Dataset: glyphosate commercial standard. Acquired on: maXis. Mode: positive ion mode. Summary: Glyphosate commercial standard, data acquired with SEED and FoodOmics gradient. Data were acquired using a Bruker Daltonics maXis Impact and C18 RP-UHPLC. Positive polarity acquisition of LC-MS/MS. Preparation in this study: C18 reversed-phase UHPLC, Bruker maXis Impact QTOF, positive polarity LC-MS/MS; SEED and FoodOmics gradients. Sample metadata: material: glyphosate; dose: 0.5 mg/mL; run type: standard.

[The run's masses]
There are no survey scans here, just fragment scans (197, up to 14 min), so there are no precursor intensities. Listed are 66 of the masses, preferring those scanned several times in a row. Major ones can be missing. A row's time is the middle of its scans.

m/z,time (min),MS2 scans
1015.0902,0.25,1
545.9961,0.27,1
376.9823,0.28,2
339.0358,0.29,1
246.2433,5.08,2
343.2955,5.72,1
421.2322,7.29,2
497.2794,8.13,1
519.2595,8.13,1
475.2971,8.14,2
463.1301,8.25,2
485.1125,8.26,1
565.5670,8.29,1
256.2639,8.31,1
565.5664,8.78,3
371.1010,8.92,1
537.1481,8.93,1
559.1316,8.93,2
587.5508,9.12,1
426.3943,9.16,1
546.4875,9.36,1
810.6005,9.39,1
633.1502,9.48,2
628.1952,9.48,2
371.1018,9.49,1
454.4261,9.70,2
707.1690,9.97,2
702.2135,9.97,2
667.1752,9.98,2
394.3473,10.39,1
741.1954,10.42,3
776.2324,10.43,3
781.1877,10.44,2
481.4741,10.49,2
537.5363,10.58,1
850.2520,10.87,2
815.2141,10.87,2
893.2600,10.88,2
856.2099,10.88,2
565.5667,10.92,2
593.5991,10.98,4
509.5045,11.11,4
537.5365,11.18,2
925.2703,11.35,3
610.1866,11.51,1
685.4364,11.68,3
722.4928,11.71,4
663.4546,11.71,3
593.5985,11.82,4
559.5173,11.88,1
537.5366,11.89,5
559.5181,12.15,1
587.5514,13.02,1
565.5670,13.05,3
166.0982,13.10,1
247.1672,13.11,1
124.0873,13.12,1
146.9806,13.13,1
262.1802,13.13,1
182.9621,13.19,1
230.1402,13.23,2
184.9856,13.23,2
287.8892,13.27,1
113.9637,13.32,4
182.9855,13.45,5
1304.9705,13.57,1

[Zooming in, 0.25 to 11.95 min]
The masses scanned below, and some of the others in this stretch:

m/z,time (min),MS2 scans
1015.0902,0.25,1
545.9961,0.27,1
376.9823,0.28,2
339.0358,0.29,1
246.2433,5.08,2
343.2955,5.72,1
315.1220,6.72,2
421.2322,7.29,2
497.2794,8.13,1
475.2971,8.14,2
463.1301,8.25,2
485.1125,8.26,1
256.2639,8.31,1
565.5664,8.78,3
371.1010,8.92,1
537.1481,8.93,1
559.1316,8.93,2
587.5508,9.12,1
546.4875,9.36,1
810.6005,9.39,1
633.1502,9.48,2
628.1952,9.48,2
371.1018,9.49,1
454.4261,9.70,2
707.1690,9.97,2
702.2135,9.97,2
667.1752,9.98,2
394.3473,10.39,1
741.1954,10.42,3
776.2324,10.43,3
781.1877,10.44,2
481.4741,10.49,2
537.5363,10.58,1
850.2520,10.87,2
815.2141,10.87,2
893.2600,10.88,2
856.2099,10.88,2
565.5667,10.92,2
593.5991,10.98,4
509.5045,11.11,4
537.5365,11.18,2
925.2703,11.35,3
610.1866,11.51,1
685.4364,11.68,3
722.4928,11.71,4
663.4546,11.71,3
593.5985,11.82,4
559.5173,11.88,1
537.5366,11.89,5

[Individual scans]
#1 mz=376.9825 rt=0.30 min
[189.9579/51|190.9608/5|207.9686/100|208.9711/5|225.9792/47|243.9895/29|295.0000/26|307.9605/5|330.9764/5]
Likely inorganic or metal-containing ion. Estimated probability 0.80.

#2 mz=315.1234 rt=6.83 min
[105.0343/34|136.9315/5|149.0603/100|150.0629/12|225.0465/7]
[M+H]+ of C18H18O5; probably Diethylene glycol dibenzoate, O=C(OCCOCCOC(=O)c1ccccc1)c1ccccc1 or a near isomer. Estimated probability 0.89.
Candidates for C18H18O5 [M+H]+, with the chance of each: Diethylene glycol dibenzoate, O=C(OCCOCCOC(=O)c1ccccc1)c1ccccc1: 0.42; something else: 0.58
Peak formulas, by exact mass: 149.0603 C9H9O2+ loss of C9H10O3; 105.0343 C7H5O+

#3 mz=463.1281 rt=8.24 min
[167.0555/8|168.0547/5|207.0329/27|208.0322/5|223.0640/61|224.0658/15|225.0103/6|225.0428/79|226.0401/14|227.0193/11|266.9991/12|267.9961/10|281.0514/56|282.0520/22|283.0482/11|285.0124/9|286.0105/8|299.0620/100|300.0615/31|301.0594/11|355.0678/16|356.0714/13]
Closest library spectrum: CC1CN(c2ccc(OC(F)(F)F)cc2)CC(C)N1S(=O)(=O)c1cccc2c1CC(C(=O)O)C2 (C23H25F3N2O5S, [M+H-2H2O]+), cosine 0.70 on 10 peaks; too weak to name it.

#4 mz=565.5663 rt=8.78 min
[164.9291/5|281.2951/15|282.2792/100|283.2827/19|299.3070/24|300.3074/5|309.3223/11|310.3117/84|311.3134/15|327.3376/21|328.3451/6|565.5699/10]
[M+H]+ of C36H72N2O2; a weak lead is N-[2-(hexadecanoylamino)ethyl]octadecanamide, CCCCCCCCCCCCCCCCCC(=O)NCCNC(=O)CCCCCCCCCCCCCCC or something close to it. Estimated probability 0.52. Class: Fatty Acyls.
Candidates for C36H72N2O2 [M+H]+, with the chance of each: N-[2-(hexadecanoylamino)ethyl]octadecanamide, CCCCCCCCCCCCCCCCCC(=O)NCCNC(=O)CCCCCCCCCCCCCCC: 0.43; something else: 0.57
Peak formulas, by exact mass: 565.5699 C36H73N2O2+ (precursor); 327.3376 C20H43N2O+; 310.3117 C20H40NO+; 299.3070 C18H39N2O+; 282.2792 C18H36NO+; 281.2951 C18H37N2+

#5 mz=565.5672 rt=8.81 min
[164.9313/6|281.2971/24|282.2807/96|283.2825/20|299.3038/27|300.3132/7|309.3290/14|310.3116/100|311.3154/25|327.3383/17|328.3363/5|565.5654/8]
Tentative composition C36H73N2O2+. The call may need more than this one scan. Estimated probability 0.83.
Candidates for C36H72N2O2 [M+H]+, with the chance of each: N-[2-(hexadecanoylamino)ethyl]octadecanamide, CCCCCCCCCCCCCCCCCC(=O)NCCNC(=O)CCCCCCCCCCCCCCC: 0.11; CCCCCCCCCCCCCCCC(=O)NCCN(CC)C(=O)CCCCCCCCCCCCCCC (in silico): 0.05; something else: 0.84
Peak formulas, by exact mass: 565.5654 C36H73N2O2+ (precursor); 327.3383 C20H43N2O+; 310.3116 C20H40NO+; 282.2807 C18H36NO+

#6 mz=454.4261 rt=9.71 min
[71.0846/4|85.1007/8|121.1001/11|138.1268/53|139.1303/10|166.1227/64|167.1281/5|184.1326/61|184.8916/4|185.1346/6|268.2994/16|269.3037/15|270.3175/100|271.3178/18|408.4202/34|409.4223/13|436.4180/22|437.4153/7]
Mass differences fit CH2O2 to 408.4202.

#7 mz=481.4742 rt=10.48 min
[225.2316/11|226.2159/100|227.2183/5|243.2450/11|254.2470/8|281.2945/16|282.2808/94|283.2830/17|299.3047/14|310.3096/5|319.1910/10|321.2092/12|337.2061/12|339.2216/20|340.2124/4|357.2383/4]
Formula candidates: C30H61N2O2+, score 0.35.

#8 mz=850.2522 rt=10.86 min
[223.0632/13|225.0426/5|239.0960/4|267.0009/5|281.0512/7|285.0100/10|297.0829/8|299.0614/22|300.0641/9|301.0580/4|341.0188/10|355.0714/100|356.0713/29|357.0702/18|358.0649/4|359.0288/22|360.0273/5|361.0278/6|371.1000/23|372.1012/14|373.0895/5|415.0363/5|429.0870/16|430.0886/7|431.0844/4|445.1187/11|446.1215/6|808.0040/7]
Likely siloxane background ion. Estimated probability 0.95.

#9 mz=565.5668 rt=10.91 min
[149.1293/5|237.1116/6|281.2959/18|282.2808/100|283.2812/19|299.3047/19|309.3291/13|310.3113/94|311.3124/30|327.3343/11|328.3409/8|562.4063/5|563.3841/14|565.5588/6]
The ion is C36H73N2O2+.

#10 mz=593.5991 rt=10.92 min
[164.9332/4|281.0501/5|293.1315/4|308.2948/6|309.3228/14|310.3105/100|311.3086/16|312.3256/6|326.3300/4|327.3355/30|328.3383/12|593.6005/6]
Tentative composition C38H77N2O2+. The call may need more than this one scan. Estimated probability 0.81.
Candidates for C38H76N2O2 [M+H]+, with the chance of each: CCCCCCCCCCCCCCCCCC(=O)NCCNC(=O)CCCCCCCCCCCCCCCCC: 0.52; N-(2-aminoethyl)-N-octadecanoyloctadecanamide, CCCCCCCCCCCCCCCCCC(=O)N(CCN)C(=O)CCCCCCCCCCCCCCCCC: 0.03; something else: 0.45
Peak formulas, by exact mass: 593.6005 C38H77N2O2+ (precursor); 312.3256 C20H42NO+; 310.3105 C20H40NO+; 308.2948 C20H38NO+

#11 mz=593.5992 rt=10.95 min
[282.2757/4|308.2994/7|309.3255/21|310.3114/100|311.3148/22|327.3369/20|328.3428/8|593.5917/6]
Tentative composition C38H77N2O2+. The call may need more than this one scan. Estimated probability 0.58.
Candidates for C38H76N2O2 [M+H]+, with the chance of each: CCCCCCCCCCCCCCCCCC(=O)NCCNC(=O)CCCCCCCCCCCCCCCCC: 0.36; something else: 0.64
Peak formulas, by exact mass: 593.5917 C38H77N2O2+ (precursor); 327.3369 C20H43N2O+; 310.3114 C20H40NO+; 309.3255 C20H41N2+

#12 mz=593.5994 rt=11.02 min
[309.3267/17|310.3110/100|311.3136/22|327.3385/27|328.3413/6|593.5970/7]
[M+H]+ of C38H76N2O2; a weak lead is CCCCCCCCCCCCCCCCCC(=O)NCCNC(=O)CCCCCCCCCCCCCCCCC or something close to it. Estimated probability 0.52. Class: Fatty Acyls.
Candidates for C38H76N2O2 [M+H]+, with the chance of each: CCCCCCCCCCCCCCCCCC(=O)NCCNC(=O)CCCCCCCCCCCCCCCCC: 0.44; something else: 0.56
Peak formulas, by exact mass: 593.5970 C38H77N2O2+ (precursor); 327.3385 C20H43N2O+; 310.3110 C20H40NO+; 309.3267 C20H41N2+

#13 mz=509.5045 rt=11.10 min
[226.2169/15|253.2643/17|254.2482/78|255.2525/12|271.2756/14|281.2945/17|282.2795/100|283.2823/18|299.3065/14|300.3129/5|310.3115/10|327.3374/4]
[M+H]+ of C32H64N2O2; a weak lead is N-[2-(tetradecanoylamino)ethyl]hexadecanamide, CCCCCCCCCCCCCCCC(=O)NCCNC(=O)CCCCCCCCCCCCC or something close to it. Estimated probability 0.50. Class: Fatty Acyls.
Peak formulas, by exact mass: 327.3374 C20H43N2O+ loss of C12H22O; 310.3115 C20H40NO+ loss of C12H25NO; 299.3065 C18H39N2O+; 282.2795 C18H36NO+; 281.2945 C18H37N2+; 271.2756 C16H35N2O+; 254.2482 C16H32NO+; 253.2643 C16H33N2+; 226.2169 C14H28NO+

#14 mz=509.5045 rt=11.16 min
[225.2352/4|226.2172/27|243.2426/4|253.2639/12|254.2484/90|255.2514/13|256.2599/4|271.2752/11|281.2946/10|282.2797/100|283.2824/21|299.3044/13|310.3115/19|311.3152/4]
[M+H]+ of C32H64N2O2; a weak lead is N-[2-(tetradecanoylamino)ethyl]hexadecanamide, CCCCCCCCCCCCCCCC(=O)NCCNC(=O)CCCCCCCCCCCCC or something close to it. Estimated probability 0.50. Class: Fatty Acyls.
Peak formulas, by exact mass: 310.3115 C20H40NO+ loss of C12H25NO; 282.2797 C18H36NO+; 281.2946 C18H37N2+; 271.2752 C16H35N2O+; 254.2484 C16H32NO+; 253.2639 C16H33N2+; 243.2426 C14H31N2O+; 226.2172 C14H28NO+

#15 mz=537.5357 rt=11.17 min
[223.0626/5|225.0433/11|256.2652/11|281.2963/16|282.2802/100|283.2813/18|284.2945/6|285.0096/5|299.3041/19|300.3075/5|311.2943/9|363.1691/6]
[M+H]+ of C34H68N2O2; a weak lead is N-[2-(hexadecanoylamino)ethyl]hexadecanamide, CCCCCCCCCCCCCCCC(=O)NCCNC(=O)CCCCCCCCCCCCCCC or something close to it. Estimated probability 0.67. Class: Fatty Acyls. A better scan would help confirm this.
Peak formulas, by exact mass: 311.2943 C20H39O2+; 284.2945 C18H38NO+; 282.2802 C18H36NO+; 281.2963 C18H37N2+

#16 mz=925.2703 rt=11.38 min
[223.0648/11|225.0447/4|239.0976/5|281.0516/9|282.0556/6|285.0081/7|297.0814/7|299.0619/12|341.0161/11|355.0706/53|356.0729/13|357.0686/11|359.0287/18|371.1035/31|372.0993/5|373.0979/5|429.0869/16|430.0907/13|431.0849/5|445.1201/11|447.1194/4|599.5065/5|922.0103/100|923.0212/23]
Likely siloxane background ion. A better scan would help confirm this. Estimated probability 0.93.

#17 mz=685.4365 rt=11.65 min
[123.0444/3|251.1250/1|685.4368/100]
The ion is C42H63NaO4P+. Another ion of the same compound would help confirm this.

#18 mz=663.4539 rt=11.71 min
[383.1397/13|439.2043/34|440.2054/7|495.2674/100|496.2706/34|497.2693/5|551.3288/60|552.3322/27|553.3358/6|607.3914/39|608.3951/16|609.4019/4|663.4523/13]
Tris(2,4-di-tert-butylphenyl)phosphate, C42H63O4P, [M+H]+, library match (level 2). SMILES CC(C)(C)c1ccc(OP(=O)(Oc2ccc(C(C)(C)C)cc2C(C)(C)C)Oc2ccc(C(C)(C)C)cc2C(C)(C)C)c(C(C)(C)C)c1. Belongs to Organic acids and derivatives / Organic phosphoric acids and derivatives.
Peak formulas, by exact mass: 663.4523 C42H64O4P+ (precursor); 607.3914 C38H56O4P+ loss of C4H8; 551.3288 C34H48O4P+ loss of C8H16; 495.2674 C30H40O4P+ loss of C12H24; 439.2043 C26H32O4P+; 383.1397 C22H24O4P+

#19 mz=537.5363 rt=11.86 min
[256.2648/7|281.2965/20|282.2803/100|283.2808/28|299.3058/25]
[M+H]+ of C34H68N2O2; a weak lead is N-[2-(hexadecanoylamino)ethyl]hexadecanamide, CCCCCCCCCCCCCCCC(=O)NCCNC(=O)CCCCCCCCCCCCCCC or something close to it. Estimated probability 0.58. Class: Fatty Acyls.
Peak formulas, by exact mass: 299.3058 C18H39N2O+; 282.2803 C18H36NO+; 281.2965 C18H37N2+; 256.2648 C16H34NO+

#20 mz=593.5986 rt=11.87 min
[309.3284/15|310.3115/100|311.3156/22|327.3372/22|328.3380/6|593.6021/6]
Tentative composition C38H77N2O2+. The call may need more than this one scan. Estimated probability 0.77.
Candidates for C38H76N2O2 [M+H]+, with the chance of each: CCCCCCCCCCCCCCCCCC(=O)NCCNC(=O)CCCCCCCCCCCCCCCCC: 0.52; N-(2-aminoethyl)-N-octadecanoyloctadecanamide, CCCCCCCCCCCCCCCCCC(=O)N(CCN)C(=O)CCCCCCCCCCCCCCCCC: 0.03; something else: 0.45
Peak formulas, by exact mass: 593.6021 C38H77N2O2+ (precursor); 327.3372 C20H43N2O+; 310.3115 C20H40NO+

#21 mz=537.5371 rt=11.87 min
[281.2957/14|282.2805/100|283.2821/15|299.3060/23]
[M+H]+ of C34H68N2O2; a weak lead is N-[2-(hexadecanoylamino)ethyl]hexadecanamide, CCCCCCCCCCCCCCCC(=O)NCCNC(=O)CCCCCCCCCCCCCCC or something close to it. Estimated probability 0.59. Class: Fatty Acyls.
Peak formulas, by exact mass: 299.3060 C18H39N2O+; 282.2805 C18H36NO+; 281.2957 C18H37N2+

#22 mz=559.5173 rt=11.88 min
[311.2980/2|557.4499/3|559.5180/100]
Comes out with scan 19, and the two masses fit one molecule, C34H68N2O2, as [M+H]+ there and [M+Na]+ here. So this ion is probably C34H68N2NaO2+.

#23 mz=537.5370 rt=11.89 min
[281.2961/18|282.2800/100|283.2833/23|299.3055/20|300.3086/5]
[M+H]+ of C34H68N2O2; a weak lead is N-[2-(hexadecanoylamino)ethyl]hexadecanamide, CCCCCCCCCCCCCCCC(=O)NCCNC(=O)CCCCCCCCCCCCCCC or something close to it. Estimated probability 0.59. Class: Fatty Acyls.
Peak formulas, by exact mass: 299.3055 C18H39N2O+; 282.2800 C18H36NO+; 281.2961 C18H37N2+

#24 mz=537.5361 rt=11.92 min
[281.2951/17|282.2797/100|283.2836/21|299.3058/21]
[M+H]+ of C34H68N2O2; a weak lead is N-[2-(hexadecanoylamino)ethyl]hexadecanamide, CCCCCCCCCCCCCCCC(=O)NCCNC(=O)CCCCCCCCCCCCCCC or something close to it. Estimated probability 0.59. Class: Fatty Acyls.
Peak formulas, by exact mass: 299.3058 C18H39N2O+; 282.2797 C18H36NO+; 281.2951 C18H37N2+

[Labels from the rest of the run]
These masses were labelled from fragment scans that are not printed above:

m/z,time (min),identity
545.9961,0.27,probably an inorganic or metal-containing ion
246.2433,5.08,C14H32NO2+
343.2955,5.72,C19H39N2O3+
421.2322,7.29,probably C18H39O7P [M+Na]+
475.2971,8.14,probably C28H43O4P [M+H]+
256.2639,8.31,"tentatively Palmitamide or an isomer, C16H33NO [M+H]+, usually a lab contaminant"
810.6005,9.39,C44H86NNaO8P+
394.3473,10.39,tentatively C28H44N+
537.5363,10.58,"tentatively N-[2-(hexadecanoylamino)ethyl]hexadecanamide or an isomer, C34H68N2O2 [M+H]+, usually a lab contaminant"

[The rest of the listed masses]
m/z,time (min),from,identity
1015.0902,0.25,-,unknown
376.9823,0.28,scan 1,probably an inorganic or metal-containing ion
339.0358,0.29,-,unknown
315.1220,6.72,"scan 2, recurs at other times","likely Diethylene glycol dibenzoate or an isomer, C18H18O5 [M+H]+, usually a lab contaminant (perhaps background, or a peak's tail)"
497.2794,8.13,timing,probably [M+Na]+ of the molecule that gives 475.2971 (C28H43O4P)
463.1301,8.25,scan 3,unknown
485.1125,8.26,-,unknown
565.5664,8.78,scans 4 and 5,"tentatively N-[2-(hexadecanoylamino)ethyl]octadecanamide or an isomer, C36H72N2O2 [M+H]+, usually a lab contaminant"
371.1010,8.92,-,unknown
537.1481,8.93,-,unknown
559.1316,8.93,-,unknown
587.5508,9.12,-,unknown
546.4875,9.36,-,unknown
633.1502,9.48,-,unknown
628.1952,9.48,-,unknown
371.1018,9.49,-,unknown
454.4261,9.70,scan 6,unknown
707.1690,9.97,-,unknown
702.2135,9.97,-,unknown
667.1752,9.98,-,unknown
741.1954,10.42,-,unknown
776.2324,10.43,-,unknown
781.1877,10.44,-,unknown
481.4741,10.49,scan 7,unknown
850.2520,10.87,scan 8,probably a siloxane background ion
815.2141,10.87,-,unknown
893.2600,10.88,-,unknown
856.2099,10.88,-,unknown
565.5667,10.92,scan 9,probably C36H73N2O2+
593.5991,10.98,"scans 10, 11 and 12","tentatively CCCCCCCCCCCCCCCCCC(=O)NCCNC(=O)CCCCCCCCCCCCCCCCC or an isomer, C38H76N2O2 [M+H]+, usually a lab contaminant"
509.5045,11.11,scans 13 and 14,"tentatively N-[2-(tetradecanoylamino)ethyl]hexadecanamide or an isomer, C32H64N2O2 [M+H]+, usually a lab contaminant"
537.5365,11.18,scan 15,"tentatively N-[2-(hexadecanoylamino)ethyl]hexadecanamide or an isomer, C34H68N2O2 [M+H]+, usually a lab contaminant"
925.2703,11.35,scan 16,probably a siloxane background ion
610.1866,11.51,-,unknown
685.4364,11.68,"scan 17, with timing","probably [M+Na]+ of the molecule that gives 663.4546 (putatively Tris(2,4-di-tert-butylphenyl)phosphate), usually a lab contaminant"
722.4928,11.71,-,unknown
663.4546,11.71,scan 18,"putatively Tris(2,4-di-tert-butylphenyl)phosphate, C42H63O4P [M+H]+, usually a lab contaminant"
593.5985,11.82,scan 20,tentatively C38H77N2O2+
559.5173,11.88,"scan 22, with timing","probably [M+Na]+ of the molecule that gives 537.5366 (tentatively N-[2-(hexadecanoylamino)ethyl]hexadecanamide or an isomer), usually a lab contaminant"
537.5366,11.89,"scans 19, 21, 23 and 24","tentatively N-[2-(hexadecanoylamino)ethyl]hexadecanamide or an isomer, C34H68N2O2 [M+H]+, usually a lab contaminant"

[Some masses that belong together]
- At 8.14 min, 2 masses probably come from one molecule, C28H43O4P: 475.2971 [M+H]+ and 497.2794 [M+Na]+.
- At 11.71 min, 2 masses probably come from one molecule, putatively Tris(2,4-di-tert-butylphenyl)phosphate (C42H63O4P), usually a lab contaminant: 663.4546 [M+H]+ and 685.4364 [M+Na]+.
- At 11.89 min, 2 masses probably come from one molecule, tentatively N-[2-(hexadecanoylamino)ethyl]hexadecanamide or an isomer (C34H68N2O2), usually a lab contaminant: 537.5366 [M+H]+ and 559.5173 [M+Na]+.